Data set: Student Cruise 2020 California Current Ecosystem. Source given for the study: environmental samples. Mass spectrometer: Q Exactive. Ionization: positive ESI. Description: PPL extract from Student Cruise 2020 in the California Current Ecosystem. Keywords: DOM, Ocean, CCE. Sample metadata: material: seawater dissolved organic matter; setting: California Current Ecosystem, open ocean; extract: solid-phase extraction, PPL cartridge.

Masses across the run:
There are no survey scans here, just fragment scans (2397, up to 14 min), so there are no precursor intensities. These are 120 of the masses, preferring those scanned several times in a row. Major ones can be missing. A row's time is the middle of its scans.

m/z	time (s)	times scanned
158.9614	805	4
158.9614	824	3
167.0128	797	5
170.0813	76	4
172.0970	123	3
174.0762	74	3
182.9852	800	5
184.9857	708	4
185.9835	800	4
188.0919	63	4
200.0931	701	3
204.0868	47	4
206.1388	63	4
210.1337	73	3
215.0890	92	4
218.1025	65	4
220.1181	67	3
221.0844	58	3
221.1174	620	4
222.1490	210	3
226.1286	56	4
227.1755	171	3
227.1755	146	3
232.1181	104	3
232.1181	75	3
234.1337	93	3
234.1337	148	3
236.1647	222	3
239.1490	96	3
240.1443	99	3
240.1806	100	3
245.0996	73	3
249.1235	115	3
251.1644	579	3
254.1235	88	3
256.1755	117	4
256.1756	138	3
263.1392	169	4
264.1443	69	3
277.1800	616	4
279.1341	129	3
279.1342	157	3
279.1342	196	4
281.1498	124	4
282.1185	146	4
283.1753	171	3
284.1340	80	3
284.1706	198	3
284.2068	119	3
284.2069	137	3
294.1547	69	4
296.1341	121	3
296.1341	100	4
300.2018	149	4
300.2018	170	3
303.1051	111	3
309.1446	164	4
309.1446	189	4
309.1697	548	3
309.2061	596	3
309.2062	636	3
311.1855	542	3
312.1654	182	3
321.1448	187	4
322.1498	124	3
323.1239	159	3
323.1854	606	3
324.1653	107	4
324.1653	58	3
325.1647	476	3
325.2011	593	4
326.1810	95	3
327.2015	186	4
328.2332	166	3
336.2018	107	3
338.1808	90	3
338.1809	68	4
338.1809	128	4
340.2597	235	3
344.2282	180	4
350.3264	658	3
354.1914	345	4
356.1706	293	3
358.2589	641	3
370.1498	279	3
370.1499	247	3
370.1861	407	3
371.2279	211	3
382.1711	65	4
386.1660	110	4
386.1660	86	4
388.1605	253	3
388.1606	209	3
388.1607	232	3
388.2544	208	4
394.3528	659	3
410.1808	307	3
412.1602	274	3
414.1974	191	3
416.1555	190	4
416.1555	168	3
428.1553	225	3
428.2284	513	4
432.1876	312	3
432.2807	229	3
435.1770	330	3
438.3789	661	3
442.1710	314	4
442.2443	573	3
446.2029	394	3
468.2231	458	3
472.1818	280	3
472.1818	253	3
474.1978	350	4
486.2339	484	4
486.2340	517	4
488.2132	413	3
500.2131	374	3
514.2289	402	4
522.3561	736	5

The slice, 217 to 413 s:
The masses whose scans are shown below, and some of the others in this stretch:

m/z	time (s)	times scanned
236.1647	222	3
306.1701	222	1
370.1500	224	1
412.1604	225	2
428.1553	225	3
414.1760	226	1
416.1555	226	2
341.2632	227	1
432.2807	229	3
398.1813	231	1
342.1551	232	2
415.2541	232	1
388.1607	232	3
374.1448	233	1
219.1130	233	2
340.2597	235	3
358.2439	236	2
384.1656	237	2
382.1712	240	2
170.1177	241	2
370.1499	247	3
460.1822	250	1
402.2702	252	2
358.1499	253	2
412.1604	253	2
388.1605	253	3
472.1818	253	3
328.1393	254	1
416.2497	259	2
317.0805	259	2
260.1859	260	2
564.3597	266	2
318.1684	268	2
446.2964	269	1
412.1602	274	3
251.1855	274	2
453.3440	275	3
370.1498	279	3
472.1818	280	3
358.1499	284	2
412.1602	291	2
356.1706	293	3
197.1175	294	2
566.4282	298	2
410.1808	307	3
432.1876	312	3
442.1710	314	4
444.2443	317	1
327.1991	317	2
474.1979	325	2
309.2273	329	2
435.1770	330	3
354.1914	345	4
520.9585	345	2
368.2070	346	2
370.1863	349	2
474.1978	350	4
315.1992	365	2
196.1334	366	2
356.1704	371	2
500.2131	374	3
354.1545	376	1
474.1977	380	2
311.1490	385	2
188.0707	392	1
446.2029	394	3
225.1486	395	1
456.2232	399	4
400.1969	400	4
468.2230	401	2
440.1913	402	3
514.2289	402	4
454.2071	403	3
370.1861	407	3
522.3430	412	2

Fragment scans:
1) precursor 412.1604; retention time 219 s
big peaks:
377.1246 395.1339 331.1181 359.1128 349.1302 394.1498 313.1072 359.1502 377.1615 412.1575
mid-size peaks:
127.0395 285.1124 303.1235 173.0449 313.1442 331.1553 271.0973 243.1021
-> Composition C19H26NO9+; not identified further. Confidence 0.99.
Peaks:
- m/z 127.0395 C6H7O3+
- m/z 173.0449 C7H9O5+
- m/z 243.1021 C15H15O3+ (loss of C4H11NO6)
- m/z 271.0973 C16H15O4+
- m/z 285.1124 C17H17O4+
- m/z 303.1235 C17H19O5+ (loss of C2H7NO4)
- m/z 313.1072 C18H17O5+
- m/z 331.1181 C18H19O6+
- m/z 349.1302 C18H21O7+ (loss of CH5NO2)
- m/z 359.1128 C19H19O7+ (loss of 2 H2O + NH3)
- m/z 377.1246 C19H21O8+ (loss of H2O + NH3)
- m/z 394.1498 C19H24NO8+ (loss of H2O)
- m/z 395.1339 C19H23O9+ (loss of NH3)
- m/z 412.1575 C19H26NO9+ (precursor)

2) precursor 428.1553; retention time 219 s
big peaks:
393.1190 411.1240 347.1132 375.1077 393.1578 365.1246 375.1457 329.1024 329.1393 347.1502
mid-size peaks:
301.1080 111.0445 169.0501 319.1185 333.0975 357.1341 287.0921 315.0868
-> C19H26NO10+; most likely C19H22O10 as [M+NH4]+. No structure assigned. Confidence 0.87.
Peaks:
- m/z 111.0445 C6H7O2+
- m/z 169.0501 C8H9O4+
- m/z 287.0921 C16H15O5+
- m/z 301.1080 C17H17O5+
- m/z 315.0868 C17H15O6+
- m/z 319.1185 C17H19O6+ (loss of C2H7NO4)
- m/z 329.1024 C18H17O6+
- m/z 333.0975 C17H17O7+
- m/z 347.1132 C18H19O7+
- m/z 365.1246 C18H21O8+ (loss of CH5NO2)
- m/z 375.1077 C19H19O8+ (loss of 2 H2O + NH3)
- m/z 393.1190 C19H21O9+ (loss of H2O + NH3)

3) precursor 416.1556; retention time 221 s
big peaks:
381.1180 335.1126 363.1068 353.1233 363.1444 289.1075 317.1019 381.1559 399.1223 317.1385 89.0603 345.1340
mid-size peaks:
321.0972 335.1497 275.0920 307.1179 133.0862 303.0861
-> C18H26NO10+; most likely C18H22O10 as [M+NH4]+. No structure assigned.

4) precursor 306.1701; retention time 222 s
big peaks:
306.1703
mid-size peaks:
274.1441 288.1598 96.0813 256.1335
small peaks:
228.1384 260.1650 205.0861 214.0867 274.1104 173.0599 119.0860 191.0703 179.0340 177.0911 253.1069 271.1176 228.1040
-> C17H24NO4+; most likely C17H23NO4 as [M+H]+. No structure assigned. Confidence 0.89.
Peaks:
- m/z 96.0813 C6H10N+
- m/z 119.0860 C9H11+ (loss of C8H13NO4)
- m/z 173.0599 C11H9O2+ (loss of C6H15NO2)
- m/z 177.0911 C11H13O2+ (loss of C6H11NO2)
- m/z 179.0340 C9H7O4+ (loss of C8H17N)
- m/z 191.0703 C11H11O3+ (loss of C6H13NO)
- m/z 205.0861 C12H13O3+ (loss of C5H11NO)
- m/z 228.1384 C15H18NO+ (loss of C2H6O3)
- m/z 256.1335 C16H18NO2+
- m/z 260.1650 C16H22NO2+ (loss of CH2O2)
- m/z 274.1441 C16H20NO3+ (loss of CH4O)
- m/z 288.1598 C17H22NO3+ (loss of H2O)
- m/z 306.1703 C17H24NO4+ (precursor)

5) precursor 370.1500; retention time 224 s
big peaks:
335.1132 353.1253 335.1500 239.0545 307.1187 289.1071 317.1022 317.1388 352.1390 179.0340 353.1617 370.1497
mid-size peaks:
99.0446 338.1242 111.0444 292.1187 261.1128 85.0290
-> Composition C17H24NO8+; not identified further. Confidence 0.99.
Peaks:
- m/z 85.0290 C4H5O2+
- m/z 99.0446 C5H7O2+
- m/z 111.0444 C6H7O2+
- m/z 179.0340 C9H7O4+ (loss of C8H17NO4)
- m/z 261.1128 C15H17O4+ (loss of C2H7NO4)
- m/z 289.1071 C16H17O5+
- m/z 292.1187 C15H18NO5+ (loss of C2H6O3)
- m/z 307.1187 C16H19O6+ (loss of CH5NO2)
- m/z 317.1022 C17H17O6+ (loss of 2 H2O + NH3)
- m/z 335.1132 C17H19O7+ (loss of H2O + NH3)
- m/z 338.1242 C16H20NO7+ (loss of CH4O)
- m/z 353.1253 C17H21O8+ (loss of NH3)
- m/z 370.1497 C17H24NO8+ (precursor)

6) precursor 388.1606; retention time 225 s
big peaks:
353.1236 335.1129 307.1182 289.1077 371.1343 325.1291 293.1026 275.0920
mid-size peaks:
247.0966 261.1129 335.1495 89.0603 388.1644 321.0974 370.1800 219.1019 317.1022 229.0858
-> C17H26NO9+; most likely C17H22O9 as [M+NH4]+. No structure assigned. Confidence 0.96. Class: Prenol lipids.
Peaks:
- m/z 89.0603 C4H9O2+
- m/z 219.1019 C13H15O3+ (loss of C4H11NO6)
- m/z 229.0858 C14H13O3+
- m/z 247.0966 C14H15O4+
- m/z 261.1129 C15H17O4+
- m/z 275.0920 C15H15O5+
- m/z 289.1077 C16H17O5+
- m/z 293.1026 C15H17O6+
- m/z 307.1182 C16H19O6+
- m/z 317.1022 C17H17O6+
- m/z 321.0974 C16H17O7+
- m/z 325.1291 C16H21O7+ (loss of CH5NO2)
- m/z 335.1129 C17H19O7+ (loss of 2 H2O + NH3)
- m/z 353.1236 C17H21O8+ (loss of H2O + NH3)
- m/z 371.1343 C17H23O9+ (loss of NH3)
- m/z 388.1644 C17H26NO9+ (precursor)

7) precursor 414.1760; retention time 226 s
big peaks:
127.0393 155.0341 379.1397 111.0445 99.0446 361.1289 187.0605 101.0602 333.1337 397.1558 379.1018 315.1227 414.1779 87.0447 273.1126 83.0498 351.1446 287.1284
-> C19H28NO9+; most likely C19H24O9 as [M+NH4]+. No structure assigned. Confidence 0.98.
Peaks:
- m/z 83.0498 C5H7O+
- m/z 87.0447 C4H7O2+
- m/z 99.0446 C5H7O2+
- m/z 101.0602 C5H9O2+
- m/z 111.0445 C6H7O2+
- m/z 127.0393 C6H7O3+
- m/z 155.0341 C7H7O4+
- m/z 187.0605 C8H11O5+
- m/z 273.1126 C16H17O4+
- m/z 287.1284 C17H19O4+
- m/z 333.1337 C18H21O6+
- m/z 351.1446 C18H23O7+ (loss of CH5NO2)
- m/z 361.1289 C19H21O7+ (loss of 2 H2O + NH3)
- m/z 379.1397 C19H23O8+ (loss of H2O + NH3)
- m/z 414.1779 C19H28NO9+ (precursor)

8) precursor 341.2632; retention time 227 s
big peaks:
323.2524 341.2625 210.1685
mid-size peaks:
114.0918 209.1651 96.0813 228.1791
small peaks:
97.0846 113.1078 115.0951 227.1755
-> Ion formula probably C18H34N3O3+. What was isolated is the M+1 isotope of that ion.

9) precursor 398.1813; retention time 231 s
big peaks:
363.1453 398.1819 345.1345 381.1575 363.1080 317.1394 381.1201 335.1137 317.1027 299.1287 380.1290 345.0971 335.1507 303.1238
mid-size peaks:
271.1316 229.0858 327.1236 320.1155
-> C19H28NO8+; most likely C19H24O8 as [M+NH4]+. No structure assigned. Confidence 0.95.
Peaks:
- m/z 299.1287 C18H19O4+
- m/z 303.1238 C17H19O5+
- m/z 317.1027 C17H17O6+
- m/z 317.1394 C18H21O5+
- m/z 327.1236 C19H19O5+
- m/z 335.1137 C17H19O7+
- m/z 335.1507 C18H23O6+ (loss of CH5NO2)
- m/z 345.1345 C19H21O6+ (loss of 2 H2O + NH3)
- m/z 363.1453 C19H23O7+ (loss of H2O + NH3)
- m/z 398.1819 C19H28NO8+ (precursor)

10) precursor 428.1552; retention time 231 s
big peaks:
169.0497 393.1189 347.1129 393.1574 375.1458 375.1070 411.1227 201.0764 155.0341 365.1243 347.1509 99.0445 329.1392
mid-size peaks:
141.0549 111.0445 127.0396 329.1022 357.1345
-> C19H26NO10+; most likely C19H22O10 as [M+NH4]+. No structure assigned. Confidence 0.92.
Peaks:
- m/z 99.0445 C5H7O2+
- m/z 111.0445 C6H7O2+
- m/z 127.0396 C6H7O3+
- m/z 141.0549 C7H9O3+
- m/z 155.0341 C7H7O4+
- m/z 169.0497 C8H9O4+
- m/z 201.0764 C9H13O5+
- m/z 329.1022 C18H17O6+
- m/z 347.1129 C18H19O7+
- m/z 365.1243 C18H21O8+ (loss of CH5NO2)
- m/z 393.1189 C19H21O9+ (loss of H2O + NH3)

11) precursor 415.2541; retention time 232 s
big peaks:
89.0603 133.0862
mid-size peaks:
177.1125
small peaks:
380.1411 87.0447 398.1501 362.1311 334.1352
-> Likely Nonaethylene glycol, OCCOCCOCCOCCOCCOCCOCCOCCOCCO (C18H38O10, [M+H]+). Confidence 0.87. Class: Organooxygen compounds.
Structure candidates for C18H38O10 [M+H]+, most likely first:
- Nonaethylene glycol, OCCOCCOCCOCCOCCOCCOCCOCCOCCO: 0.87
- not listed: 0.13
Peaks:
- m/z 87.0447 C4H7O2+
- m/z 89.0603 C4H9O2+ from *CCOCCO
- m/z 133.0862 C6H13O3+ from *CCOCCOCCO
- m/z 177.1125 C8H17O4+ from *CCOCCOCCOCCO

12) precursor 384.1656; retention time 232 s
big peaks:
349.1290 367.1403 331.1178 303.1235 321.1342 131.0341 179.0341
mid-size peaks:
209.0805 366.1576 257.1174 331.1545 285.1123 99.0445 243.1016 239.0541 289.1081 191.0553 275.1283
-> Composition C18H26NO8+; not identified further. Confidence 1.00.
Peaks:
- m/z 99.0445 C5H7O2+
- m/z 131.0341 C5H7O4+
- m/z 179.0341 C9H7O4+
- m/z 191.0553 C7H11O6+ (loss of C11H15NO2)
- m/z 243.1016 C15H15O3+
- m/z 257.1174 C16H17O3+
- m/z 275.1283 C16H19O4+ (loss of C2H7NO4)
- m/z 285.1123 C17H17O4+
- m/z 289.1081 C16H17O5+
- m/z 303.1235 C17H19O5+
- m/z 321.1342 C17H21O6+ (loss of CH5NO2)
- m/z 331.1178 C18H19O6+ (loss of 2 H2O + NH3)
- m/z 349.1290 C18H21O7+ (loss of H2O + NH3)
- m/z 367.1403 C18H23O8+ (loss of NH3)

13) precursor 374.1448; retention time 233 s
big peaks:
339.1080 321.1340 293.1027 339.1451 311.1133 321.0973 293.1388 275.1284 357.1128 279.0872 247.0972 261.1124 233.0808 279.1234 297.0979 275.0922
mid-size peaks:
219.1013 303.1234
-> Composition C16H24NO9+; not identified further. Confidence 1.00.
Peaks:
- m/z 233.0808 C13H13O4+
- m/z 247.0972 C14H15O4+
- m/z 261.1124 C15H17O4+
- m/z 275.0922 C15H15O5+
- m/z 279.0872 C14H15O6+
- m/z 279.1234 C15H19O5+ (loss of CH5NO4)
- m/z 293.1027 C15H17O6+
- m/z 297.0979 C14H17O7+ (loss of C2H7NO2)
- m/z 311.1133 C15H19O7+ (loss of CH5NO2)
- m/z 321.0973 C16H17O7+ (loss of 2 H2O + NH3)
- m/z 339.1080 C16H19O8+ (loss of H2O + NH3)

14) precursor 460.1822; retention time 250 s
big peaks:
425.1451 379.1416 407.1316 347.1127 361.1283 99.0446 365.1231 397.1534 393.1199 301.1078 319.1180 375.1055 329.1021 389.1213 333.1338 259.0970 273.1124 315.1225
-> C20H30NO11+; most likely C20H26O11 as [M+NH4]+. No structure assigned. Confidence 0.94.
Peaks:
- m/z 99.0446 C5H7O2+
- m/z 301.1078 C17H17O5+
- m/z 319.1180 C17H19O6+
- m/z 329.1021 C18H17O6+
- m/z 333.1338 C18H21O6+
- m/z 347.1127 C18H19O7+
- m/z 361.1283 C19H21O7+
- m/z 393.1199 C19H21O9+
- m/z 425.1451 C20H25O10+ (loss of H2O + NH3)

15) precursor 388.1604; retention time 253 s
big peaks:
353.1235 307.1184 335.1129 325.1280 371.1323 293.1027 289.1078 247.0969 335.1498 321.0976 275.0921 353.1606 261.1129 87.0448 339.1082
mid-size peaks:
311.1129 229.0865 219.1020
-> Composition C17H26NO9+; not identified further. Confidence 1.00. Class: Prenol lipids.
Peaks:
- m/z 87.0448 C4H7O2+
- m/z 219.1020 C13H15O3+ (loss of C4H11NO6)
- m/z 229.0865 C14H13O3+
- m/z 247.0969 C14H15O4+
- m/z 261.1129 C15H17O4+
- m/z 275.0921 C15H15O5+
- m/z 289.1078 C16H17O5+
- m/z 293.1027 C15H17O6+
- m/z 307.1184 C16H19O6+
- m/z 311.1129 C15H19O7+ (loss of C2H7NO2)
- m/z 321.0976 C16H17O7+
- m/z 335.1129 C17H19O7+ (loss of 2 H2O + NH3)
- m/z 339.1082 C16H19O8+
- m/z 353.1235 C17H21O8+ (loss of H2O + NH3)

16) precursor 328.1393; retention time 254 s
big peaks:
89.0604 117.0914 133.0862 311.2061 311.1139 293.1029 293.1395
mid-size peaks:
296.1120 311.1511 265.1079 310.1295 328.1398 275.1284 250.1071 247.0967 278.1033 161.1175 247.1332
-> Composition C15H22NO7+; not identified further. Confidence 1.00.
Peaks:
- m/z 89.0604 C4H9O2+
- m/z 117.0914 C6H13O2+
- m/z 133.0862 C6H13O3+ (loss of C9H9NO4)
- m/z 161.1175 C8H17O3+ (loss of C7H5NO4)
- m/z 247.0967 C14H15O4+
- m/z 265.1079 C14H17O5+ (loss of CH5NO2)
- m/z 278.1033 C14H16NO5+
- m/z 293.1029 C15H17O6+ (loss of H2O + NH3)
- m/z 310.1295 C15H20NO6+ (loss of H2O)
- m/z 311.1139 C15H19O7+ (loss of NH3)
- m/z 328.1398 C15H22NO7+ (precursor)

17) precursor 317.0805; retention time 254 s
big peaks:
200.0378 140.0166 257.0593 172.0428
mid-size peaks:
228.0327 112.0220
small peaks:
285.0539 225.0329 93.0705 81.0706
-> C12H17N2O6S+; most likely C12H16N2O6S as [M+H]+. No structure assigned. Confidence 0.97. Class: Carboxylic acids and derivatives.
Structure candidates for C12H16N2O6S [M+H]+, most likely first:
- COC(=O)CNC(=O)C1CSC2(C(=O)OC)CCC(=O)N12 (in silico): 0.11
- not listed: 0.89
Peaks:
- m/z 81.0706 C6H9+
- m/z 93.0705 C7H9+
- m/z 112.0220 C5H6NS+
- m/z 140.0166 C6H6NOS+ (loss of C6H11NO5)
- m/z 172.0428 C7H10NO2S+ (loss of C5H7NO4)
- m/z 200.0378 C8H10NO3S+ (loss of C4H7NO3)
- m/z 225.0329 C9H9N2O3S+ (loss of C3H8O3)
- m/z 228.0327 C9H10NO4S+ (loss of C3H7NO2)
- m/z 257.0593 C10H13N2O4S+ (loss of C2H4O2)

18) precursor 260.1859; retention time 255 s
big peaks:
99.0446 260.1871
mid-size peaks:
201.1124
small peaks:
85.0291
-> Composition C13H26NO4+; not identified further. Confidence 1.00.
Peaks:
- m/z 85.0291 C4H5O2+ (loss of C9H21NO2)
- m/z 99.0446 C5H7O2+ (loss of C8H19NO2)
- m/z 201.1124 C10H17O4+ (loss of C3H9N)
- m/z 260.1871 C13H26NO4+ (precursor)

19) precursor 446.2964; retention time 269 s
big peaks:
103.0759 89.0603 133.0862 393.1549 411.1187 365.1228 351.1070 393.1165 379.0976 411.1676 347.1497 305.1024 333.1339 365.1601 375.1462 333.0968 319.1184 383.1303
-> Ion formula probably C19H44NO10+. Some main peaks are unassigned, so the spectrum may be mixed.

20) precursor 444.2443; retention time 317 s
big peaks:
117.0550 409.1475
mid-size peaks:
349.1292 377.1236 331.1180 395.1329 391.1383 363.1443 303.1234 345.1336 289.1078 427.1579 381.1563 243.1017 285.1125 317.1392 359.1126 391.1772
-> Tentatively COC(=O)COCCOCCOCCOCCOCCOCCOCC(=O)OC or a related isomer (C18H34O11, [M+NH4]+). Some main peaks are unassigned, so the spectrum may be mixed.

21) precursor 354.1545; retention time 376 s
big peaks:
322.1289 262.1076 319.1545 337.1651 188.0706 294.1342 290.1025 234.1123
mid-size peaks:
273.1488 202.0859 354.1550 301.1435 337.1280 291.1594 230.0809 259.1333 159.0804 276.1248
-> C17H24NO7+; most likely C17H23NO7 as [M+H]+. No structure assigned. Confidence 0.82.
Peaks:
- m/z 159.0804 C11H11O+ (loss of C6H13NO6)
- m/z 188.0706 C11H10NO2+ (loss of C6H14O5)
- m/z 234.1123 C13H16NO3+ (loss of C4H8O4)
- m/z 259.1333 C16H19O3+ (loss of CH5NO4)
- m/z 262.1076 C14H16NO4+ (loss of C3H8O3)
- m/z 276.1248 C15H18NO4+ (loss of C2H6O3)
- m/z 290.1025 C15H16NO5+
- m/z 294.1342 C15H20NO5+ (loss of C2H4O2)
- m/z 322.1289 C16H20NO6+ (loss of CH4O)
- m/z 354.1550 C17H24NO7+ (precursor)

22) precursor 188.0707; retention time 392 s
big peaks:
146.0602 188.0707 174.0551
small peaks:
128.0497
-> Composition C11H10NO2+; not identified further. Confidence 1.00.
Peaks:
- m/z 128.0497 C9H6N+ (loss of C2H4O2)
- m/z 146.0602 C9H8NO+ (loss of C2H2O)
- m/z 174.0551 C10H8NO2+ (loss of CH2)
- m/z 188.0707 C11H10NO2+ (precursor)

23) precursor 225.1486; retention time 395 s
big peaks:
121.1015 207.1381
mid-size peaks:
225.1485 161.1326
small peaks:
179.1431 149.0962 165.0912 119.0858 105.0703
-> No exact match. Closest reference: 2-Methyl-3-methoxy-4-phenylbutyric acid, COC(Cc1ccccc1)C(C)C(=O)O ([M+H]+ 209.1172), shifted by +16.0313 (+CH4). (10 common, 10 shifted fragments) Likely C13H20O3, observed as [M+H]+. The link is tentative.
Peaks:
- m/z 105.0703 C8H9+ (loss of C5H12O3)
- m/z 119.0858 C9H11+ (loss of C4H10O3)
- m/z 121.1015 C9H13+ (loss of C4H8O3)
- m/z 149.0962 C10H13O+ (loss of C3H8O2)
- m/z 161.1326 C12H17+ (loss of CH2O2 + H2O)
- m/z 165.0912 C10H13O2+ (loss of C3H8O)
- m/z 179.1431 C12H19O+ (loss of CH2O2)
- m/z 207.1381 C13H19O2+ (loss of H2O)
- m/z 225.1485 C13H21O3+ (precursor)

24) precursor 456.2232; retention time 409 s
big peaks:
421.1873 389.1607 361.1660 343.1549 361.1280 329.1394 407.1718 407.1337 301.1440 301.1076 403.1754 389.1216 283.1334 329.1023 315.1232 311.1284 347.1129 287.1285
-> C22H34NO9+; most likely C22H30O9 as [M+NH4]+. No structure assigned.

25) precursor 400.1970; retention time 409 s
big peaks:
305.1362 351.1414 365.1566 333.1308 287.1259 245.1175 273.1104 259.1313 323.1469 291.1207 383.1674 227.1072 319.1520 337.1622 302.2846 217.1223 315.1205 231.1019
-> Composition C19H30NO8+; not identified further. A better scan would help confirm this.

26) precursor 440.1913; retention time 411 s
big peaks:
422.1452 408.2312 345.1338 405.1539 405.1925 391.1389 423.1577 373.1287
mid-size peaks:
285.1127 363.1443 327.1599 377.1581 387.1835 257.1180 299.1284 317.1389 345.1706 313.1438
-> C21H30NO9+; most likely C21H26O9 as [M+NH4]+. No structure assigned. Confidence 0.96.
Peaks:
- m/z 257.1180 C16H17O3+ (loss of C5H13NO6)
- m/z 299.1284 C18H19O4+
- m/z 313.1438 C19H21O4+
- m/z 317.1389 C18H21O5+ (loss of C3H9NO4)
- m/z 327.1599 C20H23O4+
- m/z 345.1338 C19H21O6+
- m/z 345.1706 C20H25O5+ (loss of CH5NO4)
- m/z 363.1443 C19H23O7+ (loss of C2H7NO2)
- m/z 373.1287 C20H21O7+
- m/z 391.1389 C20H23O8+

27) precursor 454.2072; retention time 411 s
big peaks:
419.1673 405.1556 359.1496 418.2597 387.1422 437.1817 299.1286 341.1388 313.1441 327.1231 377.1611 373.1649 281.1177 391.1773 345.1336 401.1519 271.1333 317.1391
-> Composition C22H32NO9+; not identified further. Confidence 1.00.
Peaks:
- m/z 271.1333 C17H19O3+ (loss of C5H13NO6)
- m/z 313.1441 C19H21O4+
- m/z 317.1391 C18H21O5+ (loss of C4H11NO4)
- m/z 327.1231 C19H19O5+
- m/z 341.1388 C20H21O5+
- m/z 345.1336 C19H21O6+
- m/z 359.1496 C20H23O6+
- m/z 373.1649 C21H25O6+
- m/z 377.1611 C20H25O7+ (loss of C2H7NO2)
- m/z 391.1773 C21H27O7+ (loss of CH5NO2)
- m/z 405.1556 C21H25O8+
- m/z 437.1817 C22H29O9+ (loss of NH3)

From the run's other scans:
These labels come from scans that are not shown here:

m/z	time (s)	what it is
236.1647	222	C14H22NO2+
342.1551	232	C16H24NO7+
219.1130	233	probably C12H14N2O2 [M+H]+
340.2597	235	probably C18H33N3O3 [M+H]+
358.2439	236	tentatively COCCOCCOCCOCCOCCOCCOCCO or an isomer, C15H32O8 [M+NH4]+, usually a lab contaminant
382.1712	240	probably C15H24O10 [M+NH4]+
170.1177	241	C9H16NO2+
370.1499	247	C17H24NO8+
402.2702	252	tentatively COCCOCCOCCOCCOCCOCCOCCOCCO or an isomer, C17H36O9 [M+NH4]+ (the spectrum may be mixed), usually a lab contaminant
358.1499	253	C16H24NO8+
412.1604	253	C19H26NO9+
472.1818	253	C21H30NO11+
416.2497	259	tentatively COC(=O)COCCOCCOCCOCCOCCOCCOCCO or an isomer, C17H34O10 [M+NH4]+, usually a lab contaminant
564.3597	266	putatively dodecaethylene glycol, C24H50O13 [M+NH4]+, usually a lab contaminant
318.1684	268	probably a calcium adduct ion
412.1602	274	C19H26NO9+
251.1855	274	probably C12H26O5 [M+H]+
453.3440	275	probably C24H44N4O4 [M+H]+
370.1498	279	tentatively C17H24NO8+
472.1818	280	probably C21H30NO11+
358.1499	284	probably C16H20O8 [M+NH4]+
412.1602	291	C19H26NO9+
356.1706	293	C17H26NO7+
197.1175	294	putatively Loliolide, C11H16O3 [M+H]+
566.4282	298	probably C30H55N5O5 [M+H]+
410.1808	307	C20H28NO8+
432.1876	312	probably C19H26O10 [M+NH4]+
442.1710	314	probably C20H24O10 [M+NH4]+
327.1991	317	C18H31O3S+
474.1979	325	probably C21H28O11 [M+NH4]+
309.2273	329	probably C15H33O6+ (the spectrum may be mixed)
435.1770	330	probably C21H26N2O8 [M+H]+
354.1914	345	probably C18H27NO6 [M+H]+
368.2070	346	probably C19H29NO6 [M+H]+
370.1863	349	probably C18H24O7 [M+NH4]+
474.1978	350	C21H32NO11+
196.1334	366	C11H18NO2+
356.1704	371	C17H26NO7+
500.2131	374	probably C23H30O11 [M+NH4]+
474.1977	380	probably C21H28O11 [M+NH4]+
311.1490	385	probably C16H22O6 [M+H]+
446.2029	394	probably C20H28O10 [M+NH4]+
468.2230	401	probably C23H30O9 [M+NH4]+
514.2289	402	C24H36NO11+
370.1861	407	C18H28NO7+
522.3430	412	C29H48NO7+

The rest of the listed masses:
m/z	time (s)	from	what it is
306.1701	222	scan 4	probably C17H23NO4 [M+H]+
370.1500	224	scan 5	C17H24NO8+
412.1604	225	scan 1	C19H26NO9+
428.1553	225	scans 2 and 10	probably C19H22O10 [M+NH4]+
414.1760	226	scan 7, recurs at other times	probably C19H24O9 [M+NH4]+ (perhaps background, or a peak's tail)
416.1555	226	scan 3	probably C18H22O10 [M+NH4]+
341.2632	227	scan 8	perhaps an isotope peak of C18H34N3O3+
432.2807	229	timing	probably [M+NH4]+ of the molecule that gives 415.2541 (likely Nonaethylene glycol), usually a lab contaminant
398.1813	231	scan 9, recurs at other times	probably C19H24O8 [M+NH4]+ (perhaps background, or a peak's tail)
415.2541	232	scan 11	likely Nonaethylene glycol, C18H38O10 [M+H]+, usually a lab contaminant
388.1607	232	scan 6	probably C17H22O9 [M+NH4]+
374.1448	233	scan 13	C16H24NO9+
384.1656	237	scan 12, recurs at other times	C18H26NO8+ (perhaps background, or a peak's tail)
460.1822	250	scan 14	probably C20H26O11 [M+NH4]+
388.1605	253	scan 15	C17H26NO9+
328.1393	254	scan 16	C15H22NO7+
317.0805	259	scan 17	probably C12H16N2O6S [M+H]+
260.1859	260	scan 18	C13H26NO4+
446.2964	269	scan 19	tentatively C19H44NO10+ (the spectrum may be mixed), in a PEG-type series, so probably a contaminant
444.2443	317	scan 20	tentatively COC(=O)COCCOCCOCCOCCOCCOCCOCC(=O)OC or an isomer, C18H34O11 [M+NH4]+ (the spectrum may be mixed), usually a lab contaminant
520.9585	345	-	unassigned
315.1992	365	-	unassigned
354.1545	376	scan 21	probably C17H23NO7 [M+H]+
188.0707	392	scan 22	C11H10NO2+
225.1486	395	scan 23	probably C13H20O3 [M+H]+
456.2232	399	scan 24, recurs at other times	probably C22H30O9 [M+NH4]+ (perhaps background, or a peak's tail)
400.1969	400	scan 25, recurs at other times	probably C19H30NO8+ (perhaps background, or a peak's tail)
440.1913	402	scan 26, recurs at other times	probably C21H26O9 [M+NH4]+ (perhaps background, or a peak's tail)
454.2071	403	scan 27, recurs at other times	C22H32NO9+ (perhaps background, or a peak's tail)

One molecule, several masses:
- At 232 s, 2 masses probably come from one molecule, likely Nonaethylene glycol (C18H38O10), usually a lab contaminant: 415.2541 [M+H]+ and 432.2807 [M+NH4]+.